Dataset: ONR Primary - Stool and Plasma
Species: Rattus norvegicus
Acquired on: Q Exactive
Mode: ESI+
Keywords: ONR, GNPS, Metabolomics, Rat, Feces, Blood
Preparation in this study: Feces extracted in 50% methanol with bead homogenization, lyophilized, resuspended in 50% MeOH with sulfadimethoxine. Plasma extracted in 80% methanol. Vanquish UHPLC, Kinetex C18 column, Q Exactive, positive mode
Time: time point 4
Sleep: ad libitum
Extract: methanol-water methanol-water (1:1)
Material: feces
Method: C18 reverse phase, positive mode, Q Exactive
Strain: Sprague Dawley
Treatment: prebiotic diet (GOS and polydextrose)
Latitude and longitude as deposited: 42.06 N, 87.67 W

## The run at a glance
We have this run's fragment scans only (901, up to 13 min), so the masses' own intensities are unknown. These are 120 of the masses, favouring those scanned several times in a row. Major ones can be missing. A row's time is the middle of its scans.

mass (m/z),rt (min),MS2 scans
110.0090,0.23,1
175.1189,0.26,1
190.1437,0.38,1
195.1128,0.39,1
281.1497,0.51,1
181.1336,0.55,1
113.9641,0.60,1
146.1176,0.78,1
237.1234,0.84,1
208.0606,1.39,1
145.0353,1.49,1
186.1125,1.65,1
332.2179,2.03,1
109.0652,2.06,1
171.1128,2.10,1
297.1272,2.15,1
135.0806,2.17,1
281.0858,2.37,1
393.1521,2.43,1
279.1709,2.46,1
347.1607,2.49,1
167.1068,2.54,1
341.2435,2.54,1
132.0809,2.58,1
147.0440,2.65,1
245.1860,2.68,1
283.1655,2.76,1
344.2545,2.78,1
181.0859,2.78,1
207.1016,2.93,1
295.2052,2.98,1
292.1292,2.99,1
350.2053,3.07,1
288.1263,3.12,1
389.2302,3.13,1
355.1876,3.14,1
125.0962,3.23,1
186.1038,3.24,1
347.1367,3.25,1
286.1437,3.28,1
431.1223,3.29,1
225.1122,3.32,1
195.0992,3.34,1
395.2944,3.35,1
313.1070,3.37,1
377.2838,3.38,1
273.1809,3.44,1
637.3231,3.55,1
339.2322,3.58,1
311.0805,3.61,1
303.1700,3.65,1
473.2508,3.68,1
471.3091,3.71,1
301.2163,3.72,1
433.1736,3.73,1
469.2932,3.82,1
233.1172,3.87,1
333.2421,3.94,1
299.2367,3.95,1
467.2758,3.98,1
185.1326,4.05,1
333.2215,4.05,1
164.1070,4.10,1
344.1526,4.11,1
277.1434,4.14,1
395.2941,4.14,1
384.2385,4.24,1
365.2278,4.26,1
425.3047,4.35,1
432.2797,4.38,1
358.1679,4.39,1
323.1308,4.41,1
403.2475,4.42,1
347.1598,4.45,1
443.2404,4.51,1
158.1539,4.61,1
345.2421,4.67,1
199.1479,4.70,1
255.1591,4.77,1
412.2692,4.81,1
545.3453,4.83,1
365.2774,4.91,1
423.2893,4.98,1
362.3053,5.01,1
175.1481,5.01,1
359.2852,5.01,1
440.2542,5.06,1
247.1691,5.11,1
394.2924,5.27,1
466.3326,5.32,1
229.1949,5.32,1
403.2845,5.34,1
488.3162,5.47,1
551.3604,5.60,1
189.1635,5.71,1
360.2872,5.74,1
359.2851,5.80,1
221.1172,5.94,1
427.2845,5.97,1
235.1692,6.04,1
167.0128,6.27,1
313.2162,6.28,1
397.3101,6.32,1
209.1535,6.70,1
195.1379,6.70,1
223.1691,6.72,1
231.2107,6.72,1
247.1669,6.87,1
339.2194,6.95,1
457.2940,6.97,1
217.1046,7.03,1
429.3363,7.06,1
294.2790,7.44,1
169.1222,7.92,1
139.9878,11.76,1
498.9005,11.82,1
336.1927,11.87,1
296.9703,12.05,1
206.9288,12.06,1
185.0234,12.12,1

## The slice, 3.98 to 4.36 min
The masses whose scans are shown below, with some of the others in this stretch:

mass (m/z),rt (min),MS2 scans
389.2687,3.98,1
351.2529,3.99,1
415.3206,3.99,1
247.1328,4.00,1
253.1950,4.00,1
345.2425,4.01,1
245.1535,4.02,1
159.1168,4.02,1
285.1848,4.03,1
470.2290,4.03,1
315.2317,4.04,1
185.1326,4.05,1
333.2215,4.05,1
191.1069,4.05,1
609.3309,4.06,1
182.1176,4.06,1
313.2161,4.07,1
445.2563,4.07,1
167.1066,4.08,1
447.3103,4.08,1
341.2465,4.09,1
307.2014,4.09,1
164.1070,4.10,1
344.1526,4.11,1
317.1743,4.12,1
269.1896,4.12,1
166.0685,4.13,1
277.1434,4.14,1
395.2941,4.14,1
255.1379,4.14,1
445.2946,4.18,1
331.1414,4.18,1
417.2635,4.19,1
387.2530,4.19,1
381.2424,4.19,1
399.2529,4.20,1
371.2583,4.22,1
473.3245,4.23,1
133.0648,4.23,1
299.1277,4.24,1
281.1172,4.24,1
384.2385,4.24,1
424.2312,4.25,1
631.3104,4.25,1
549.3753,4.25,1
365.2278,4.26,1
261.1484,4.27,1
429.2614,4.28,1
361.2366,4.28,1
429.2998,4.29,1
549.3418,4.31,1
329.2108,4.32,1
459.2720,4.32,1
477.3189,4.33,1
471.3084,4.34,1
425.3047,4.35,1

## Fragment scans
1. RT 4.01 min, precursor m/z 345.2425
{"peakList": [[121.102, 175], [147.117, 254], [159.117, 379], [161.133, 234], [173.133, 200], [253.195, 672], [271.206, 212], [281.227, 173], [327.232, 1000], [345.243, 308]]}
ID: Fragment formulas: 327.232 C22H31O2+, 271.206 C19H27O+, 253.195 C19H25+, 161.133 C12H17+, 159.117 C12H15+, 147.117 C11H15+. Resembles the [M+H-H2O]+ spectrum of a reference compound (CC1(C(=O)O)CCCC2(C)C1CCC13CC(CCC21)C1(CO)OC31, m/z 317.2111); the precursor differs by +C2H4. That gives C22H33O3+. Treat the relationship as a lead only.

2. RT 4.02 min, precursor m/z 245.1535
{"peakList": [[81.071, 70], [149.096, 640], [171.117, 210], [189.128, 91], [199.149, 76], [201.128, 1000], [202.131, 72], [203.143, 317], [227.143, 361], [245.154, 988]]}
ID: The ion is C16H21O2+. Estimated probability 1.00.

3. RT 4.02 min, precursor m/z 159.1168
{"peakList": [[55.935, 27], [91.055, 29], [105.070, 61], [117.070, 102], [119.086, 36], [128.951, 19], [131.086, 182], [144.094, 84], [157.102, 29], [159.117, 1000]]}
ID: The ion is C12H15+. Estimated probability 1.00.

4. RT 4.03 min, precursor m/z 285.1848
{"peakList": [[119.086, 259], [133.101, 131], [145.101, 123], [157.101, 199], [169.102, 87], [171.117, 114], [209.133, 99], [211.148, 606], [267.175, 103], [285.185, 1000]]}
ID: The ion is C19H25O2+. Estimated probability 0.99.

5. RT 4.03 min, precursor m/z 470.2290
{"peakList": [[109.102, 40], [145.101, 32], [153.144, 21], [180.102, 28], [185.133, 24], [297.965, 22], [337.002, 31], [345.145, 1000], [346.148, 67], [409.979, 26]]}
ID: Formula candidates: C25H32N3O6+ 0.20. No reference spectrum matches.

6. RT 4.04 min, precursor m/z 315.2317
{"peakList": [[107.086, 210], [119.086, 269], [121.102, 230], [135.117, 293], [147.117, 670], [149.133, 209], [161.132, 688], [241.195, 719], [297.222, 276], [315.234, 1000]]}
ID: The ion is C21H31O2+. Estimated probability 1.00.

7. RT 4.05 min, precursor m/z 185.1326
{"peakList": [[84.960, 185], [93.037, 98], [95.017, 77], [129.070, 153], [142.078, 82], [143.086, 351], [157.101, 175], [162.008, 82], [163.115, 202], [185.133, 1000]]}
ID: Mass differences fit C2H4 to 157.101, C3H6 to 143.086, C4H8 to 129.070. The ion is C14H17+.

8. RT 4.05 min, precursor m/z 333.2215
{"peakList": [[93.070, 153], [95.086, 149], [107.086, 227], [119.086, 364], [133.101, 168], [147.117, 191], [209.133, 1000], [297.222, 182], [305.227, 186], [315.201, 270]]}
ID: Mass differences fit CO to 305.227. Fragments with one fitting formula: 147.117 C11H15+, 133.101 C10H13+, 119.086 C9H11+, 107.086 C8H11+, 93.070 C7H9+. Formula candidates: C24H29O+ 0.75. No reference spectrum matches.

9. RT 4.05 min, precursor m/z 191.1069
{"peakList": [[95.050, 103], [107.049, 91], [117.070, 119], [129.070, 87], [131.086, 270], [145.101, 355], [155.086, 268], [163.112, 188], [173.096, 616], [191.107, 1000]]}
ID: The ion is C12H15O2+. Estimated probability 1.00.
Chance of each structure: CCC=Cc1oc(O)c2c1CCC=C2 as [M+H]+ (0.09) | O=C1CC2CCC(=O)C2CC=CCCO1 as [M+H-H2O]+ (0.05) | O=C(O)CCCCCCC1=CC=CC1=O as [M+H-H2O]+ (in silico) (0.04) | something else (0.82)

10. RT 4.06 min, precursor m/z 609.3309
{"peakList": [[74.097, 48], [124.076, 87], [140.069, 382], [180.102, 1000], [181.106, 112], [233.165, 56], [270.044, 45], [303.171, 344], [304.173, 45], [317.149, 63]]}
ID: Fragments: 303.171 C17H23N2O3+, 180.102 C10H14NO2+. C33H45N4O7+; most likely C33H44N4O7 as [M+H]+. No structure assigned. Estimated probability 0.83. Likely class: Tetrapyrroles and derivatives.

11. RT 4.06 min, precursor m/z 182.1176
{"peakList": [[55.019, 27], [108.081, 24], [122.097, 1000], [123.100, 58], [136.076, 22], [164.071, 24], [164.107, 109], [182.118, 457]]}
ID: The ion is C10H16NO2+. Estimated probability 1.00.

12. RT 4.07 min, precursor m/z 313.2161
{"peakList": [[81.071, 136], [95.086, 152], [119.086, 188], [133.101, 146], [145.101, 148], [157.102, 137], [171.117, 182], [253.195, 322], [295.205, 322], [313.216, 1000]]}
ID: Mass differences fit C2H4O2 to 253.195. The ion is C21H29O2+. Estimated probability 1.00.
Chance of each structure: dydrogesterone, CC(=O)C1CCC2C3C=CC4=CC(=O)CCC4(C)C3CCC12C as [M+H]+ (0.08) | CC(=O)C1CCC2C3CCC4CC(O)C(O)CC4(C)C3C(=O)CC12C as [M+H-2H2O]+ (0.05) | something else (0.87)

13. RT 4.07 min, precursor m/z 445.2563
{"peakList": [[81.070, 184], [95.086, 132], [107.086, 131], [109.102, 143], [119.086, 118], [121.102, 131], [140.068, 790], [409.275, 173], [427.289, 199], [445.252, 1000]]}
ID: Fragments with one fitting formula: 121.102 C9H13+, 109.102 C8H13+, 107.086 C8H11+, 95.086 C7H11+, 81.070 C6H9+. No formula scored well. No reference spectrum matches.

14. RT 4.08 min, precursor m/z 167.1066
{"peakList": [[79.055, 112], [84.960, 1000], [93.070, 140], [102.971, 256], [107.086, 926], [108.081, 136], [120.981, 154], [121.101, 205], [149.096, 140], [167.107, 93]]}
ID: Mass differences fit H2O to 149.096, CH2O2 to 121.101, C2H4O2 to 107.086. The ion is C10H15O2+. A better scan would help confirm this.

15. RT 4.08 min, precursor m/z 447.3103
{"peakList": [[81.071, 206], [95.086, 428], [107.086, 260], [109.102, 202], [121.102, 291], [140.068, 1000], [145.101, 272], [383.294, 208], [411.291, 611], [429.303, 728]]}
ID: Mass differences fit 2 H2O to 411.291. The ion is C27H43O5+. Estimated probability 0.98.

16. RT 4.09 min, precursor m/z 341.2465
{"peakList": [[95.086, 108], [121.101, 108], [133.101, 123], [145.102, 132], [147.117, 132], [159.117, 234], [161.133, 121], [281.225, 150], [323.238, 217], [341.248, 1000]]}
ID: Mass differences fit H2O to 323.238, C2H4O2 to 281.225. Peaks explained: 323.238 C23H31O+, 159.117 C12H15+. C23H33O2+; most likely C23H36O4 as [M+H-2H2O]+. No structure assigned. Estimated probability 0.83. Likely class: Steroids and steroid derivatives.
Chance of each structure for C23H36O4 [M+H-2H2O]+: CC(CC(=O)O)C1CCC2C3C=CC4CC(O)CCC4(C)C3CC(O)C12C (0.08) | CC(CC(=O)O)C1C=CC2C3C(O)CC4CC(O)CCC4(C)C3CCC12C (in silico) (0.03) | something else (0.89)

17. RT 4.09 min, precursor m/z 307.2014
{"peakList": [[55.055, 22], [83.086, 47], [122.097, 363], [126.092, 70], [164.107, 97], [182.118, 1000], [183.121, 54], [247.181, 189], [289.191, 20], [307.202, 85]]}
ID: Tentative composition C17H27N2O3+. Estimated probability 0.51.

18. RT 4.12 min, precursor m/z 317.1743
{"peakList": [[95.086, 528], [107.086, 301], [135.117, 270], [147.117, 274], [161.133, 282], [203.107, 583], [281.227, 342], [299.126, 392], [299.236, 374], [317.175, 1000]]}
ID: Tentative composition C19H25O4+. Estimated probability 0.78.

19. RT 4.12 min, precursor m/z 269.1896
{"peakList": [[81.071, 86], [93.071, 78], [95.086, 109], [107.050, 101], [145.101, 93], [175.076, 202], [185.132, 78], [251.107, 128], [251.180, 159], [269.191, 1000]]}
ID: Mass differences fit H2O to 251.180. Fragments: 251.180 C19H23+, 107.050 C7H7O+, 95.086 C7H11+. The ion is C19H25O+. Estimated probability 0.99.
Chance of each structure: 11-Ketoandrosterone, CC12CC(=O)C3C(CCC4CC(O)CCC43C)C1CCC2=O as [M+H-2H2O]+ (0.18) | CC12CCC3C(CCC4CC=CCC43C=O)C1CCC2=O as [M+H-H2O]+ (0.09) | CC12CCC3C(CC=C4CC(O)CCC43C)C1C=CC2=O as [M+H-H2O]+ (0.05) | something else (0.68)

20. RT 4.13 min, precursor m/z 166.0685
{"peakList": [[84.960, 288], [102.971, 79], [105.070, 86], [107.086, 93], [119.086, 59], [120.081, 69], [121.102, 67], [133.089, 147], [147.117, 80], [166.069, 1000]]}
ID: Fragments with one fitting formula: 120.081 C8H10N+, 119.086 C9H11+, 107.086 C8H11+, 105.070 C8H9+. No formula scored well. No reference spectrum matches.

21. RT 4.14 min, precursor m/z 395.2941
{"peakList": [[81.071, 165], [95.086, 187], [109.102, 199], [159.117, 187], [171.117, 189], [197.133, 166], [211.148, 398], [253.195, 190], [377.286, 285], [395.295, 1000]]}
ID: The ion is C27H39O2+. Estimated probability 1.00. Likely class: Steroids and steroid derivatives.
Chance of each structure for C27H40O3 [M+H-H2O]+: Calcipotriol, C=C1C(=CC=C2CCCC3(C)C2CCC3C(C)C=CC(O)C2CC2)CC(O)CC1O (0.12) | something else (0.88)

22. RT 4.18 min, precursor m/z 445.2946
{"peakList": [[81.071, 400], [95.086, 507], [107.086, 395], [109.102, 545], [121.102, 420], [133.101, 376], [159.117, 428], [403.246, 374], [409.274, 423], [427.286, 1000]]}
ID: Assigned ions: 427.286 C27H39O4+, 409.274 C27H37O3+, 159.117 C12H15+, 121.102 C9H13+, 109.102 C8H13+, 95.086 C7H11+. The ion is C27H41O5+. Estimated probability 0.99.

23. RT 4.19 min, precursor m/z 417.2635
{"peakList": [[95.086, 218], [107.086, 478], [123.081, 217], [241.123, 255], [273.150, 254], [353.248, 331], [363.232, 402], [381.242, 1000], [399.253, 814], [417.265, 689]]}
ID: Assigned ions: 399.253 C25H35O4+, 381.242 C25H33O3+, 107.086 C8H11+. The ion is C25H37O5+. Estimated probability 1.00.

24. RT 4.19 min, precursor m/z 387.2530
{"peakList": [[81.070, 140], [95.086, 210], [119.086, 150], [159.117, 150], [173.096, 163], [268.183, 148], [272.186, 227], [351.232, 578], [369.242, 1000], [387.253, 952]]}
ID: Mass differences fit 2 H2O to 351.232. The ion is C24H35O4+. Estimated probability 1.00.
Chance of each structure: 12alpha-hydroxy-3-oxochola-4,6-dien-24-oate, CC(CCC(=O)O)C1CCC2C3C=CC4=CC(=O)CCC4(C)C3CC(O)C12C as [M+H]+ (0.20) | 3alpha,12alpha-Dihydroxy-6-oxo-5beta-chol-7-en-24-oic Acid, CC(CCC(=O)O)C1CCC2C3=CC(=O)C4CC(O)CCC4(C)C3CC(O)C21C as [M+H-H2O]+ (0.06) | something else (0.74)

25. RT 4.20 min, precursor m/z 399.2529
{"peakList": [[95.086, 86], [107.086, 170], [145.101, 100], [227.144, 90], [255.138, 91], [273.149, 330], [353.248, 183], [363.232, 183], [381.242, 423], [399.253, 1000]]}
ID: Assigned product ions: 381.242 C25H33O3+, 353.248 C24H33O2+, 273.149 C17H21O3+. The ion is C25H35O4+. Estimated probability 1.00. Likely class: Prenol lipids.

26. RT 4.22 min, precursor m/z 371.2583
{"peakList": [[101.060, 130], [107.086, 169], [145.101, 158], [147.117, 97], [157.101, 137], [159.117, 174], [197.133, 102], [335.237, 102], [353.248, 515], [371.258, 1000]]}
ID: Assigned product ions: 353.248 C24H33O2+, 159.117 C12H15+, 145.101 C11H13+, 107.086 C8H11+. The ion is C24H35O3+. Estimated probability 1.00. Likely class: Steroids and steroid derivatives.

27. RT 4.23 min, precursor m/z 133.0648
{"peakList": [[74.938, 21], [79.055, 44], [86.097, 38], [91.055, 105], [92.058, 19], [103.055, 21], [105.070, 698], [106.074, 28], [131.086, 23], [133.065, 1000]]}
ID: The ion is C9H9O+. Estimated probability 1.00.

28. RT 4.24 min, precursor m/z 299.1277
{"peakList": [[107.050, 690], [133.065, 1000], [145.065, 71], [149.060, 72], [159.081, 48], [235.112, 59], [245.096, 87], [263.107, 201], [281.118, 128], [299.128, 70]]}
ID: Peaks explained: 263.107 C18H15O2+, 133.065 C9H9O+, 107.050 C7H7O+. Neutral formula C18H18O4 ([M+H]+); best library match Enterolactone, SMILES O=C1OCC(Cc2cccc(O)c2)C1Cc1cccc(O)c1. Class: Lignans, neolignans and related compounds / Furanoid lignans.

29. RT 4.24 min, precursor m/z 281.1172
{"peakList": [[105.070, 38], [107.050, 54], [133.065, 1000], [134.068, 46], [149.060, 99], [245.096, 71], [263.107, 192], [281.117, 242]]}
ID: Elutes with scan 28, and the two masses fit one molecule, C18H18O4, as [M+H]+ there and [M+H-H2O]+ here. So this ion is probably C18H17O3+.

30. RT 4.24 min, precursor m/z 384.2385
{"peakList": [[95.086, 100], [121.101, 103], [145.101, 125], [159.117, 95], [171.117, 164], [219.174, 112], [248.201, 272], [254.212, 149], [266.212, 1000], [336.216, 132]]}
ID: Fragment formulas: 336.216 C19H30NO4+, 266.212 C16H28NO2+, 254.212 C15H28NO2+, 248.201 C16H26NO+, 171.117 C13H15+, 145.101 C11H13+. Tentative composition C20H34NO6+. Estimated probability 0.76.

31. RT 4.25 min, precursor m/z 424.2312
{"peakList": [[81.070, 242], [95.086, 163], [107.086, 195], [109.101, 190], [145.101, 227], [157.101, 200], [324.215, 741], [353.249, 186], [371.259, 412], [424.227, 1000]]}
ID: Fragments with one fitting formula: 157.101 C12H13+, 145.101 C11H13+, 109.101 C8H13+, 107.086 C8H11+, 81.070 C6H9+. No formula scored well. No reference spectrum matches.

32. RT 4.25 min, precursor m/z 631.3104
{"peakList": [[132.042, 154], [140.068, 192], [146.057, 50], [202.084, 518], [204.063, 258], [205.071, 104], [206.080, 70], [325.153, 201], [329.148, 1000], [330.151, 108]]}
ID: Peaks explained: 329.148 C16H22N2NaO4+, 325.153 C17H22N2NaO3+, 204.063 C9H11NNaO3+, 202.084 C10H13NNaO2+, 140.068 C5H11NNaO2+, 132.042 C6H7NNaO+. Tentative composition C33H44N4NaO7+. Estimated probability 0.51.
Chance of each structure for C33H44N4O7 [M+Na]+: CCC1=C(C)C(Cc2[nH]c(Cc3[nH]c(CC4NC(=O)C(C)=C4CCO)c(C)c3CCC(=O)O)c(CCC(=O)O)c2C)NC1=O (0.25) | something else (0.75)

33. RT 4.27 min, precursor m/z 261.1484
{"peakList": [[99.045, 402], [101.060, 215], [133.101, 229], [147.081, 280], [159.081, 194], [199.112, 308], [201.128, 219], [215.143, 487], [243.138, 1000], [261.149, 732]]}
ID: C16H21O3+; most likely C16H20O3 as [M+H]+. No structure assigned. Estimated probability 0.81.
Chance of each structure: CC(O)C=CC1C=CC(=O)C1=CCCCCCC(=O)O as [M+H-H2O]+ (0.05) | CC=CCC1C=CC(=O)C1=CCC1CCCC(=O)O1 as [M+H]+ (0.05) | something else (0.90)

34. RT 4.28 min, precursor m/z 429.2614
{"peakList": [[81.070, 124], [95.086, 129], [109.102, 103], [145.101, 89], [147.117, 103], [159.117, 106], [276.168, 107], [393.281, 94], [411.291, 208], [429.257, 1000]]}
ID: Fragments with one fitting formula: 159.117 C12H15+, 147.117 C11H15+, 109.102 C8H13+, 95.086 C7H11+, 81.070 C6H9+. No formula scored well. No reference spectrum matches.

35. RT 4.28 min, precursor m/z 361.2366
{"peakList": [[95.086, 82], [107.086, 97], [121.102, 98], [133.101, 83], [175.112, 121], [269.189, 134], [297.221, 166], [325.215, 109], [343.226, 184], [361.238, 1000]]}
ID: Mass differences fit H2O to 343.226, 2 H2O to 325.215, CH2O2 + H2O to 297.221. C22H33O4+; most likely C22H32O4 as [M+H]+. No structure assigned. Estimated probability 0.81.
Chance of each structure for C22H32O4 [M+H]+: CC(C(=O)O)C1CCC2C3CCC4CC5CCC4(C)C3(O5)C(=O)CC12C (0.09) | CC(C(=O)O)C1CCC2C3CCC4CC(=O)CCC4(C)C3C(=O)CC12C (0.04) | CC(C(=O)O)C1CCC2C3CC(=O)C4CC(=O)CCC4(C)C3CCC12C (in silico) (0.03) | something else (0.84)

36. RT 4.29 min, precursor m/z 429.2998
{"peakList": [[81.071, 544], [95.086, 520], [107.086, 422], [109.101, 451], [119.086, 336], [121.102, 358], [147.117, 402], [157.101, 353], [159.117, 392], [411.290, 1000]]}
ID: Assigned product ions: 411.290 C27H39O3+, 81.071 C6H9+. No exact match. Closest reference: Gitoxigenin, CC12CCC(O)CC1CCC1C2CCC2(C)C(C3=CC(=O)OC3)C(O)CC12O ([M+H-H2O]+ 373.2373), shifted by +56.0626 (+C4H8). Ion formula C27H41O4+. The link is tentative.

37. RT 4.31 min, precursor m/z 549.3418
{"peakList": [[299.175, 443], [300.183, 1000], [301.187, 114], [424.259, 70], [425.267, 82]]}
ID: C32H45N4O4+; most likely C32H44N4O4 as [M+H]+. No structure assigned. A better scan would help confirm this. Estimated probability 0.73.

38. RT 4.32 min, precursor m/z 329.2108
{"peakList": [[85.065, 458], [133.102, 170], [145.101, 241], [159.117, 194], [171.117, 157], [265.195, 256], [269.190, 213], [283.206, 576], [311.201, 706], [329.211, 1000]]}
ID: Assigned ions: 311.201 C21H27O2+, 283.206 C20H27O+, 265.195 C20H25+, 85.065 C5H9O+. The ion is C21H29O3+. Estimated probability 1.00.

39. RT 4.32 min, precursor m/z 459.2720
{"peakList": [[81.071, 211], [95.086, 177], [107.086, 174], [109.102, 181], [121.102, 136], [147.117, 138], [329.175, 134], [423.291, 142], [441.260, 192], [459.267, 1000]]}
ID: Fragments with one fitting formula: 147.117 C11H15+, 109.102 C8H13+, 107.086 C8H11+, 95.086 C7H11+, 81.071 C6H9+. No formula scored well. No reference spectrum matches.

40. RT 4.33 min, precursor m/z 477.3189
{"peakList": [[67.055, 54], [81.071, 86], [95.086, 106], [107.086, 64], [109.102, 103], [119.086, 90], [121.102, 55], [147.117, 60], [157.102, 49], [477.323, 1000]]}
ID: Tentative composition C28H45O6+. Another ion of the same compound would help confirm this. Estimated probability 0.51.

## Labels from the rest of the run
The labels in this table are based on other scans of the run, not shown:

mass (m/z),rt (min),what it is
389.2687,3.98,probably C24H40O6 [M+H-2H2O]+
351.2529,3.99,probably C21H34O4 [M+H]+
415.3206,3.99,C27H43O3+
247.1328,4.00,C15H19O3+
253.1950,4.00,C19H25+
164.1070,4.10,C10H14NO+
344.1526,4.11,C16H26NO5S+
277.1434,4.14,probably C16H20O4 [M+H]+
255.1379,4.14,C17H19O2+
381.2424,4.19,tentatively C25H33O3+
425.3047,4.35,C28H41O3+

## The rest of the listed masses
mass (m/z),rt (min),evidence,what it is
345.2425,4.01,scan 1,C22H33O3+
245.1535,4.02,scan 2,C16H21O2+
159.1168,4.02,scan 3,C12H15+
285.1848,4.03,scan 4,C19H25O2+
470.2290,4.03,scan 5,unknown
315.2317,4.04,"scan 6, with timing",probably [M+H-2H2O]+ of the molecule that gives 351.2529 (C21H34O4)
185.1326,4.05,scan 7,probably C14H17+
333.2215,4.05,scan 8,unknown
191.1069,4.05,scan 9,C12H15O2+
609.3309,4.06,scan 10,probably C33H44N4O7 [M+H]+
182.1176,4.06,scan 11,C10H16NO2+
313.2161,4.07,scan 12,C21H29O2+
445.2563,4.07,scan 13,unknown
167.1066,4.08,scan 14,probably C10H15O2+
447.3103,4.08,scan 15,C27H43O5+
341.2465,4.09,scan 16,probably C23H36O4 [M+H-2H2O]+
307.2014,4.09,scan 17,tentatively C17H27N2O3+
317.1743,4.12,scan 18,tentatively C19H25O4+
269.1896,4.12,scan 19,C19H25O+
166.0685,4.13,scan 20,unknown
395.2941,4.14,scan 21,C27H39O2+
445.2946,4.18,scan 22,C27H41O5+
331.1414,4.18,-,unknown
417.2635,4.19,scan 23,C25H37O5+
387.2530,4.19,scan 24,C24H35O4+
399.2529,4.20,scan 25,C25H35O4+
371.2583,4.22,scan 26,C24H35O3+
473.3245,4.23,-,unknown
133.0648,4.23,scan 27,C9H9O+
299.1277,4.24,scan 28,"putatively Enterolactone, C18H18O4 [M+H]+"
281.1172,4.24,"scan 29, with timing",probably [M+H-H2O]+ of the molecule that gives 299.1277 (putatively Enterolactone)
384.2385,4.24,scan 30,tentatively C20H34NO6+
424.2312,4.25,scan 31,unknown
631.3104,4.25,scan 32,tentatively C33H44N4NaO7+
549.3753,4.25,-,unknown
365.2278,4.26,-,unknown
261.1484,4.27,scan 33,probably C16H20O3 [M+H]+
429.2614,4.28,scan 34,unknown
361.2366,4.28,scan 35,probably C22H32O4 [M+H]+
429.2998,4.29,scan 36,C27H41O4+
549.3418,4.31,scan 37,probably C32H44N4O4 [M+H]+
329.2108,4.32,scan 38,C21H29O3+
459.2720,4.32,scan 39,unknown
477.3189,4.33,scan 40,tentatively C28H45O6+
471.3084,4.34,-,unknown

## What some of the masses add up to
- At 3.99 min, 2 masses probably come from one molecule, C21H34O4: 351.2529 [M+H]+ and 315.2317 [M+H-2H2O]+.
- At 4.24 min, 2 masses probably come from one molecule, putatively Enterolactone (C18H18O4): 299.1277 [M+H]+ and 281.1172 [M+H-H2O]+.